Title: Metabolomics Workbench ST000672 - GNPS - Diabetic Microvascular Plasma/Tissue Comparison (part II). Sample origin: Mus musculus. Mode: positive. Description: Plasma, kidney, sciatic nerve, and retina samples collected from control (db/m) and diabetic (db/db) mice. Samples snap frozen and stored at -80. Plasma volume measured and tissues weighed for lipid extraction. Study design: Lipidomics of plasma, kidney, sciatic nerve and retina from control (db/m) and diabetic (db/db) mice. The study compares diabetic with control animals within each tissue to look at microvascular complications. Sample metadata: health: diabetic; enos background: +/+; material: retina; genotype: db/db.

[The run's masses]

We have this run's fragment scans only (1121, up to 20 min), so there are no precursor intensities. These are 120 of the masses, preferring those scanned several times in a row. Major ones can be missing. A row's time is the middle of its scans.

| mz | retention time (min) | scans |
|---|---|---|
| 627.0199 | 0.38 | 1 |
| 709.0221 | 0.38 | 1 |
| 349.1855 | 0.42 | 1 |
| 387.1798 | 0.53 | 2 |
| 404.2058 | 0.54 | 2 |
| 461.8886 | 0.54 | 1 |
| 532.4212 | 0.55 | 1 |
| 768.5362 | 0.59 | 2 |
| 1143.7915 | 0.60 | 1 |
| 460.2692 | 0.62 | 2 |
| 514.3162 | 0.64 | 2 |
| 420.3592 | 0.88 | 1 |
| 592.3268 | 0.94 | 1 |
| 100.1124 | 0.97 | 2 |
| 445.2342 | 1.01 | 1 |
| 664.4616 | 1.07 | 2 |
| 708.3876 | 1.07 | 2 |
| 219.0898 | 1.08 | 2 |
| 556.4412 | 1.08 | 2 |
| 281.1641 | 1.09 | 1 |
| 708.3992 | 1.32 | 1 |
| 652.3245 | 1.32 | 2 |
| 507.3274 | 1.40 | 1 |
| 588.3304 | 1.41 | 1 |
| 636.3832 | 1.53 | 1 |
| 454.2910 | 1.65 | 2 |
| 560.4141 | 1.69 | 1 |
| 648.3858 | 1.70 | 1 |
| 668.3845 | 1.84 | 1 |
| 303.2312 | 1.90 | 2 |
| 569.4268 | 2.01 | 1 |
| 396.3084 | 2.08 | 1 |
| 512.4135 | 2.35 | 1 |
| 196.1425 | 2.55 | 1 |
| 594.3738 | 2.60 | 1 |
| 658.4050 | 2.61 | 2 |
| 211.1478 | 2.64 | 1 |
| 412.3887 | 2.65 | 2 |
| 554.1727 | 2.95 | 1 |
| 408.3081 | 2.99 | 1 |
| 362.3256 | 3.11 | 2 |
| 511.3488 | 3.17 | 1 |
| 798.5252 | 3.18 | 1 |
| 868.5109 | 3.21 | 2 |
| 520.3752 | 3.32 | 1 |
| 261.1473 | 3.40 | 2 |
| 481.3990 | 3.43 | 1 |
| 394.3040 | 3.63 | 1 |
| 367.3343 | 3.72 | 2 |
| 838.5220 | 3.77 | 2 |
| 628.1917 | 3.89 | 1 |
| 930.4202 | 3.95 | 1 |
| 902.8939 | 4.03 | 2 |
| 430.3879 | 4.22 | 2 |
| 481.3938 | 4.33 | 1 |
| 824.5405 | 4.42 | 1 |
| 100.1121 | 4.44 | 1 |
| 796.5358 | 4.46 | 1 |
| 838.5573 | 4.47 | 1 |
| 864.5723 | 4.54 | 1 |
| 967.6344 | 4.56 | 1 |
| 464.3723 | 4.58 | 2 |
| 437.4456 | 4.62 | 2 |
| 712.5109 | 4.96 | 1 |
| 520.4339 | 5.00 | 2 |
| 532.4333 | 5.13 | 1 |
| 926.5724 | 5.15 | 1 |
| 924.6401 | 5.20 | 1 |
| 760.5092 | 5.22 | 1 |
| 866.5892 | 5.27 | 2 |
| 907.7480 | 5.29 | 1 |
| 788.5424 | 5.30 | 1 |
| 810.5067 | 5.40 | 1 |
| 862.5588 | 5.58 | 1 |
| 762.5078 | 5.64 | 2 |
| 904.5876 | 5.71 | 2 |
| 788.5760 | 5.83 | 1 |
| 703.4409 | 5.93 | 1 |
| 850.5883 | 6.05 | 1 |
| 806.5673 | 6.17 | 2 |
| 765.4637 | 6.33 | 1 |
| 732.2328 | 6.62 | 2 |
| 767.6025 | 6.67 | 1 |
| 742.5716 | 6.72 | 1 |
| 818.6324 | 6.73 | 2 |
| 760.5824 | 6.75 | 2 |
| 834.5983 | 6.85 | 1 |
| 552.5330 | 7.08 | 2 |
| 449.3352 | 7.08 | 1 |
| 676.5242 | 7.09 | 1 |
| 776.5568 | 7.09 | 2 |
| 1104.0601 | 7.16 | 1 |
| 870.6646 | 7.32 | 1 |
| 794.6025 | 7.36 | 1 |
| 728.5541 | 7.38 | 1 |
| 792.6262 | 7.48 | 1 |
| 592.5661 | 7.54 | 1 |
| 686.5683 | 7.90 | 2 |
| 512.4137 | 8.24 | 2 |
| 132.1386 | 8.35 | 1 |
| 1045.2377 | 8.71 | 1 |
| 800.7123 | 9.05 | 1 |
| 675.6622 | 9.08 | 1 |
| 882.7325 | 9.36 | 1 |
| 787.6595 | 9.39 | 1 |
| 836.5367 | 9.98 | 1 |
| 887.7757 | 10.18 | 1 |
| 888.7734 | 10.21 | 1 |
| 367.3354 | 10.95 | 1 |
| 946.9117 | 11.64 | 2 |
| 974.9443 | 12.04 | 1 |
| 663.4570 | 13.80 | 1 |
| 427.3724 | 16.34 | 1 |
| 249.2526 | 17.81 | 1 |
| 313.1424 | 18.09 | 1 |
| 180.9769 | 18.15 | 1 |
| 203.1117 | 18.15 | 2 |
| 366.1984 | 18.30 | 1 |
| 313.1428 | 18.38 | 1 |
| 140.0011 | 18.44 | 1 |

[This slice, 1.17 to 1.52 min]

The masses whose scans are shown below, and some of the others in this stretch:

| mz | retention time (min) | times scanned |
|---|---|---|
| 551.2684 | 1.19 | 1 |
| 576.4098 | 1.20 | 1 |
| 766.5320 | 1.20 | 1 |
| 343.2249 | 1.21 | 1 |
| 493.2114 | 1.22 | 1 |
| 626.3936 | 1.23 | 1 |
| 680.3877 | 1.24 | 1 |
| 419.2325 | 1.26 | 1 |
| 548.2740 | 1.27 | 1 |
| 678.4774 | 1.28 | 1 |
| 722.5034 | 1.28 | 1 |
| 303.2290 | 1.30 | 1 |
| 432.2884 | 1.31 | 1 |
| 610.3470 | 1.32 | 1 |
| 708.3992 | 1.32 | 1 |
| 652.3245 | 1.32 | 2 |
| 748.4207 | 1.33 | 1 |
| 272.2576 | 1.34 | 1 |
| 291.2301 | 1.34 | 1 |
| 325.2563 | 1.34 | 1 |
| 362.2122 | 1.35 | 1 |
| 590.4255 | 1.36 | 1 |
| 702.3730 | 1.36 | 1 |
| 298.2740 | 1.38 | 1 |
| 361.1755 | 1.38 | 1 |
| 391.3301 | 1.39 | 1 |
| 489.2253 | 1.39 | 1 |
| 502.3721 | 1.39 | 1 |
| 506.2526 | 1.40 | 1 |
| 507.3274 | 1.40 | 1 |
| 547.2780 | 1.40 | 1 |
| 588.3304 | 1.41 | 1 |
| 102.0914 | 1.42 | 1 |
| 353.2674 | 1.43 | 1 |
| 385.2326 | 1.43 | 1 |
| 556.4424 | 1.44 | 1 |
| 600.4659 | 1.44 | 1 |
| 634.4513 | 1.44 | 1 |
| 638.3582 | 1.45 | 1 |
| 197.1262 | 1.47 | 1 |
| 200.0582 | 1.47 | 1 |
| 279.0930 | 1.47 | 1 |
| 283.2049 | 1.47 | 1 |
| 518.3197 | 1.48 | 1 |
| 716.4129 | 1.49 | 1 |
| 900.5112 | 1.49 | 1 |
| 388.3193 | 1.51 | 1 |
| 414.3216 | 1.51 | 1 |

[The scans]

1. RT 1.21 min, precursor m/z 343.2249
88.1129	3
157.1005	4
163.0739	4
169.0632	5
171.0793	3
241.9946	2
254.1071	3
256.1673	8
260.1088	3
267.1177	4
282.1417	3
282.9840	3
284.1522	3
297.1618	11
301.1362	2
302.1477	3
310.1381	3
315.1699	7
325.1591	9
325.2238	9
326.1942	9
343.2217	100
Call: Mass differences fit C3H9N to 284.1522. Small ions: 88.1129 C5H14N+.

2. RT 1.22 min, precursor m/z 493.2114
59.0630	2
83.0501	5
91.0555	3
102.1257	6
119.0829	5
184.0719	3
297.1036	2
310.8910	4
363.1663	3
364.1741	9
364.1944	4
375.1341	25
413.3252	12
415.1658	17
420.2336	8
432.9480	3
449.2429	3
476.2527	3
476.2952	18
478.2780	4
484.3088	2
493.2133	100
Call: Mass differences fit C6H6 to 415.1658. Small ions: 83.0501 C5H7O+.

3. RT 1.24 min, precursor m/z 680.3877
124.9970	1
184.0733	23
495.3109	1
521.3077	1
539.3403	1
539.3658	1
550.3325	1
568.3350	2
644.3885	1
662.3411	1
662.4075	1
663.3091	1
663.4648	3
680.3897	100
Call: Candidate ion formulas, none certain: C36H59NO9P+ 0.10.

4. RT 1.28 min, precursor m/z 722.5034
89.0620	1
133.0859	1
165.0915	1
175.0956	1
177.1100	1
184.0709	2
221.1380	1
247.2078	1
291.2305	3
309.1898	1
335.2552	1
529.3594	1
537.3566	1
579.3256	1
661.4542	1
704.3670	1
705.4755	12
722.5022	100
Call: Best ion formula, uncertain: C37H72NO12+. This spectrum alone may not be enough to confirm it. Confidence 0.61.
Candidates for C37H68O12 [M+NH4]+, with the chance of each: 0.12 CCCCCCCCCc1ccc(OCCOCCOCCOCCOCCOCCOCCOCCOCCOCCOCCO)cc1; 0.88 none of these
Annotated peaks: 722.5022 = C37H72NO12+ precursor; 705.4755 = C37H69O12+ (NH3 lost); 661.4542 = C35H65O11+ (C2H7NO lost); 529.3594 = C25H53O11+ (C12H19NO lost); 309.1898 = C14H29O7+; 291.2305 = C19H31O2+; 221.1380 = C10H21O5+; 175.0956 = C8H15O4+; 165.0915 = C10H13O2+; 133.0859 = C6H13O3+

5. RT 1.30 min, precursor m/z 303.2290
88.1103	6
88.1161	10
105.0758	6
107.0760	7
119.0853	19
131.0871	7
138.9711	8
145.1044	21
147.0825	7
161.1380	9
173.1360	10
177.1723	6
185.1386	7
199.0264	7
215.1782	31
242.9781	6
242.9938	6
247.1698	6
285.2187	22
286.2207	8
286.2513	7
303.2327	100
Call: Mass differences fit H2O to 285.2187.

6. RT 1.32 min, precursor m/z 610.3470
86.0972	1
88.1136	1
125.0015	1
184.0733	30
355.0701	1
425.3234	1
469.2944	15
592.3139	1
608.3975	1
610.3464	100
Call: PC 24:6, C32H52NO8P, [M+H]+; phosphatidylcholine by its class-specific fragments.
Annotated peaks: 610.3464 = C32H53NO8P+ precursor; 184.0733 = C5H15NO4P+

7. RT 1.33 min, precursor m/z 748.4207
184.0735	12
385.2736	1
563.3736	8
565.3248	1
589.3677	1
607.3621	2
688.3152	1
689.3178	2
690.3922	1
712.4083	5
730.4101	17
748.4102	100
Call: Mass differences fit H2O to 730.4101. Candidate ion formulas, none certain: C33H67NO15P+ 0.51; C38H63NNaO12+ 0.46. The first would be C33H66NO15P as [M+H]+. Assuming C33H67NO15P+: fragments: 730.4101 C33H65NO14P+, 607.3621 C30H56O10P+, 184.0735 C5H15NO4P+.

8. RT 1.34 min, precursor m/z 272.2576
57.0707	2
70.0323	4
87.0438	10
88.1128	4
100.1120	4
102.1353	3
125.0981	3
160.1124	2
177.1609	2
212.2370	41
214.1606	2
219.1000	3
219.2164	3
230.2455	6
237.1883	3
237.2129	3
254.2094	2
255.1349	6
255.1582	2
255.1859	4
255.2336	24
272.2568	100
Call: Likely formula C16H33NO2 ([M+H]+, ion C16H34NO2+). Confidence 0.79.
Annotated peaks: 272.2568 = C16H34NO2+ precursor; 255.2336 = C16H31O2+ (NH3 lost); 212.2370 = C14H30N+ (C2H4O2 lost); 100.1120 = C6H14N+ (C10H20O2 lost); 88.1128 = C5H14N+ (C11H20O2 lost); 87.0438 = C4H7O2+ (C12H27N lost); 57.0707 = C4H9+

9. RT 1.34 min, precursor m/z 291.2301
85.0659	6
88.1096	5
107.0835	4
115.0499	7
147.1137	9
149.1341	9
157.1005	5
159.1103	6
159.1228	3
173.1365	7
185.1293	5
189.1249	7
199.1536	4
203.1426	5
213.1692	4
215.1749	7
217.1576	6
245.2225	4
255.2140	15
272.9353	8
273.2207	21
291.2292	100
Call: Mass differences fit H2O to 273.2207. Small ions: 85.0659 C5H9O+.

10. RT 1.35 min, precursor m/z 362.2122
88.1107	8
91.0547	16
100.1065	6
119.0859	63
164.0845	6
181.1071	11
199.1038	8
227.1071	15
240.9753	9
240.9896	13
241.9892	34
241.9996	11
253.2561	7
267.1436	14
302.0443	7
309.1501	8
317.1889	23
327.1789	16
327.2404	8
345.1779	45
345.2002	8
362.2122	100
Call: Small ions: 119.0859 C9H11+, 91.0547 C7H7+. Commonly read as 91.0547 (benzyl or tropylium), though other structures fit.

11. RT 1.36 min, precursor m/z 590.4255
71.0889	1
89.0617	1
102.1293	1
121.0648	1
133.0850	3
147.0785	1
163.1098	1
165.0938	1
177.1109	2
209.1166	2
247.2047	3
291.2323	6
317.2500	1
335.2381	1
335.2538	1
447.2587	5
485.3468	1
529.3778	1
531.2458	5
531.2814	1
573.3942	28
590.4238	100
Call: Best ion formula, uncertain: C31H60NO9+. A better scan would help confirm this.

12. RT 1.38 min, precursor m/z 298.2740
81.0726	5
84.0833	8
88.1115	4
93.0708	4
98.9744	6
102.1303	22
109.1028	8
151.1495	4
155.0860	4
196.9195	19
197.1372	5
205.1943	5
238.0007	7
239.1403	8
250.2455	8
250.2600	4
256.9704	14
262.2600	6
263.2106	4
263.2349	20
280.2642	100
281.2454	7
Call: Mass differences fit H2O to 280.2642. Candidate ion formulas, none certain: C18H36NO2+ 0.71. The first would be C18H35NO2 as [M+H]+. Assuming C18H36NO2+: peaks explained: 280.2642 C18H34NO+, 205.1943 C15H25+, 93.0708 C7H9+, 88.1115 C5H14N+.

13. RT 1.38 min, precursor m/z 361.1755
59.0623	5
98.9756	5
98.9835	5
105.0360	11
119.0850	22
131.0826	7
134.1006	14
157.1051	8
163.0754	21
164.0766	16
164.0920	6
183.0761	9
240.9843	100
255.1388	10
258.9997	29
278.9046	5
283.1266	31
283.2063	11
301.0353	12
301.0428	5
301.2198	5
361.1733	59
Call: Best ion formula, uncertain: C19H25N2O5+. This spectrum alone may not be enough to confirm it.

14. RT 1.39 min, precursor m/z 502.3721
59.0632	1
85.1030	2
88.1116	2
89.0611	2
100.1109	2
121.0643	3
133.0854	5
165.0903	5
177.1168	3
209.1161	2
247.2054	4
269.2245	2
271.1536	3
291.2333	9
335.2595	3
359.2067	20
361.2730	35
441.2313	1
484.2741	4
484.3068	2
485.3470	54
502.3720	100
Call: [M+NH4]+ of C27H48O7; a weak lead is CCCCCCCCCc1ccc(OCCOCCOCCOCCOCCOCCO)cc1 or something close to it. Confidence 0.52.
Candidates for C27H48O7 [M+NH4]+, with the chance of each: 0.37 CCCCCCCCCc1ccc(OCCOCCOCCOCCOCCOCCO)cc1; 0.05 CCCCCCC(C)(C)c1ccc(OCCOCCOCCOCCOCCOCCO)cc1; 0.04 CCC(C)CCC(CC)c1ccc(OCCOCCOCCOCCOCCOCCO)cc1; 0.03 CCCCCC(C)(CC)c1ccc(OCCOCCOCCOCCOCCOCCO)cc1; 0.51 none of these
Annotated peaks: 502.3720 = C27H52NO7+ precursor; 485.3470 = C27H49O7+ (NH3 lost); 359.2067 = C18H31O7+ (C9H21N lost); 271.1536 = C14H23O5+; 247.2054 = C17H27O+; 209.1161 = C12H17O3+; 165.0903 = C10H13O2+; 121.0643 = C8H9O+

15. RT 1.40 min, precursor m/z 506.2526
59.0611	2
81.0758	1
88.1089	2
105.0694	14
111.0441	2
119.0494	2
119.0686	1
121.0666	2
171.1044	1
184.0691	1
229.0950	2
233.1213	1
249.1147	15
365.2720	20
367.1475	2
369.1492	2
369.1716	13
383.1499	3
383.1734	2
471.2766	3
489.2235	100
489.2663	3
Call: Best ion formula, uncertain: C30H36NO6+.

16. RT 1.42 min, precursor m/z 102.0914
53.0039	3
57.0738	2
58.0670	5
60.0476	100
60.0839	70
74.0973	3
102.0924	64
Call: Best ion formula, uncertain: C5H12NO+.

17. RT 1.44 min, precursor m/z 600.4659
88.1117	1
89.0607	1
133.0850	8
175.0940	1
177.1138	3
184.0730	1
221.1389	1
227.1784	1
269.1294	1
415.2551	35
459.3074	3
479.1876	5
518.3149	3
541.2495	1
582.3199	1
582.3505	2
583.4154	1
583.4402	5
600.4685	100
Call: [M+NH4]+ of C30H62O10; a weak lead is Polidocanol, CCCCCCCCCCCCOCCOCCOCCOCCOCCOCCOCCOCCOCCO or something close to it. Confidence 0.62. Likely class: Organooxygen compounds.
Annotated peaks: 600.4685 = C30H66NO10+ precursor; 583.4402 = C30H63O10+ (NH3 lost); 415.2551 = C18H39O10+ (C12H27N lost); 133.0850 = C6H13O3+; 89.0607 = C4H9O2+

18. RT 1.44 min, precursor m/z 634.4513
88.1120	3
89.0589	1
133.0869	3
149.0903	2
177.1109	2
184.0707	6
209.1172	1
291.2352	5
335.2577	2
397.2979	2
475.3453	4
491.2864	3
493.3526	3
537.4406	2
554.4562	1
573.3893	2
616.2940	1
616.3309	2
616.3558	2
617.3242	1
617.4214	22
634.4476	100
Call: Best ion formula, uncertain: C33H64NO10+.

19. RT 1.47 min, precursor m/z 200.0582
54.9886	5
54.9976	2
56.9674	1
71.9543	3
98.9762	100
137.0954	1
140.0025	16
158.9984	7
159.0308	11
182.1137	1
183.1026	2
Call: Likely calcium adduct ion: CaC7H14NO3+. Confidence 0.58.

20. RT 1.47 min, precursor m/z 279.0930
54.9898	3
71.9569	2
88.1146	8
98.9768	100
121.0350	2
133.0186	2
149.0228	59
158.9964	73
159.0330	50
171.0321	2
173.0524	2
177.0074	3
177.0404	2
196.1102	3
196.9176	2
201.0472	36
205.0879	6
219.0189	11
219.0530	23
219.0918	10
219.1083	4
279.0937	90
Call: Composition C18H16OP+; not identified further. Some main peaks are unassigned, so the spectrum may be mixed.

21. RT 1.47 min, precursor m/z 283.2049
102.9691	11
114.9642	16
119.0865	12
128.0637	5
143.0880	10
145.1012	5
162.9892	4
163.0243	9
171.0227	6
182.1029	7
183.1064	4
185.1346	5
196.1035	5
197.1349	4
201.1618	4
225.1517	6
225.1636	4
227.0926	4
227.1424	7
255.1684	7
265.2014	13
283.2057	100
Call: Best ion formula, uncertain: C20H27O+.

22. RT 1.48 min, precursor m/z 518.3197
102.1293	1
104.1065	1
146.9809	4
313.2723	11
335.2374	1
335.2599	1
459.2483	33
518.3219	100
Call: Tentatively the lipid LPC 16:0 (C24H50NO7P, [M+Na]+). Confidence 0.63.
Annotated peaks: 518.3219 = C24H50NNaO7P+ precursor; 459.2483 = C21H41NaO7P+ (C3H9N lost); 313.2723 = C19H37O3+; 146.9809 = C2H5NaO4P+

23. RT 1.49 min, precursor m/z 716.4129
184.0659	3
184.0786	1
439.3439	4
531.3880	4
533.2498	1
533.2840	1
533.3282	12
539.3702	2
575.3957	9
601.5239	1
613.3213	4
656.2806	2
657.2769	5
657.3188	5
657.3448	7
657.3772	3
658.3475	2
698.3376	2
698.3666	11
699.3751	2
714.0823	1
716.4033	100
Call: Mass differences fit C3H9N to 657.3448, C2H8NO4P to 575.3957.

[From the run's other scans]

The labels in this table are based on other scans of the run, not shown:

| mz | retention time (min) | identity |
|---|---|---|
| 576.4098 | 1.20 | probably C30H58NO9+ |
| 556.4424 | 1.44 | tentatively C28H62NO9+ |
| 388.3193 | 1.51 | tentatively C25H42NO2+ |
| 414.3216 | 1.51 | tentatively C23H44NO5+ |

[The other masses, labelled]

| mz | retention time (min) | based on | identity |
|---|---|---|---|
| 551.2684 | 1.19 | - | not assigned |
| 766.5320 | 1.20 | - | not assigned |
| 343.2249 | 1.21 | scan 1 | not assigned |
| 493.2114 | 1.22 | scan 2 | not assigned |
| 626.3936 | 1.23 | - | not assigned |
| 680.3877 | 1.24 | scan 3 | not assigned |
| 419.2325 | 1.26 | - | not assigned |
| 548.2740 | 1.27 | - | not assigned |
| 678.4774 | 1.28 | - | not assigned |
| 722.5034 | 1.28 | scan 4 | tentatively C37H72NO12+ |
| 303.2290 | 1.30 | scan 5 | not assigned |
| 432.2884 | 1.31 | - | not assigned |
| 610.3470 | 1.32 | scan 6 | PC 24:6, C32H52NO8P [M+H]+ |
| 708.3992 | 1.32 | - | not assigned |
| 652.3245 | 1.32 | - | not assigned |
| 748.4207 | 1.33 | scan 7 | not assigned |
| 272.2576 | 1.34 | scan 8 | probably C16H33NO2 [M+H]+ |
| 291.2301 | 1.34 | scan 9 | not assigned |
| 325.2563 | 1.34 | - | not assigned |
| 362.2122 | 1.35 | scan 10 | not assigned |
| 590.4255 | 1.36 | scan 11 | tentatively C31H60NO9+ |
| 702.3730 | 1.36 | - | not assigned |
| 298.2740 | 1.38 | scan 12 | not assigned |
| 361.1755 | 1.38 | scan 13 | tentatively C19H25N2O5+ |
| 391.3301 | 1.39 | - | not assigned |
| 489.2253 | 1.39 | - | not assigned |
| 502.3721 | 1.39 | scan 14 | tentatively CCCCCCCCCc1ccc(OCCOCCOCCOCCOCCOCCO)cc1 or an isomer, C27H48O7 [M+NH4]+, usually a lab contaminant |
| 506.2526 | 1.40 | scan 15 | tentatively C30H36NO6+ |
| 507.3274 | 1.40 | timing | probably [M+Na]+ of the molecule that gives 502.3721 (tentatively CCCCCCCCCc1ccc(OCCOCCOCCOCCOCCOCCO)cc1 or an isomer), usually a lab contaminant |
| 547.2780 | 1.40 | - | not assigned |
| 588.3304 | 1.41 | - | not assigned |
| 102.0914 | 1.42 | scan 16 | tentatively C5H12NO+ |
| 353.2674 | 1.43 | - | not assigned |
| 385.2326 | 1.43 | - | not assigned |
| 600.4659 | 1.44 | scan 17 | tentatively Polidocanol or an isomer, C30H62O10 [M+NH4]+, usually a lab contaminant |
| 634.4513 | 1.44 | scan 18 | tentatively C33H64NO10+ |
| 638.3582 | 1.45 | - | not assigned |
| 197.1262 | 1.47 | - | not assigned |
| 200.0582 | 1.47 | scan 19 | probably a calcium adduct ion |
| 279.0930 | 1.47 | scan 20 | probably C18H16OP+ (the spectrum may be mixed) |
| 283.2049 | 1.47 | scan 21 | tentatively C20H27O+ |
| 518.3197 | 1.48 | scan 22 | tentatively LPC 16:0, C24H50NO7P [M+Na]+ |
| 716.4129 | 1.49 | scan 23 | not assigned |
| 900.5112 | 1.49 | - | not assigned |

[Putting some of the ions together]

- At 1.39 min, 2 masses probably come from one molecule, tentatively CCCCCCCCCc1ccc(OCCOCCOCCOCCOCCOCCO)cc1 or an isomer (C27H48O7), usually a lab contaminant: 502.3721 [M+NH4]+ and 507.3274 [M+Na]+.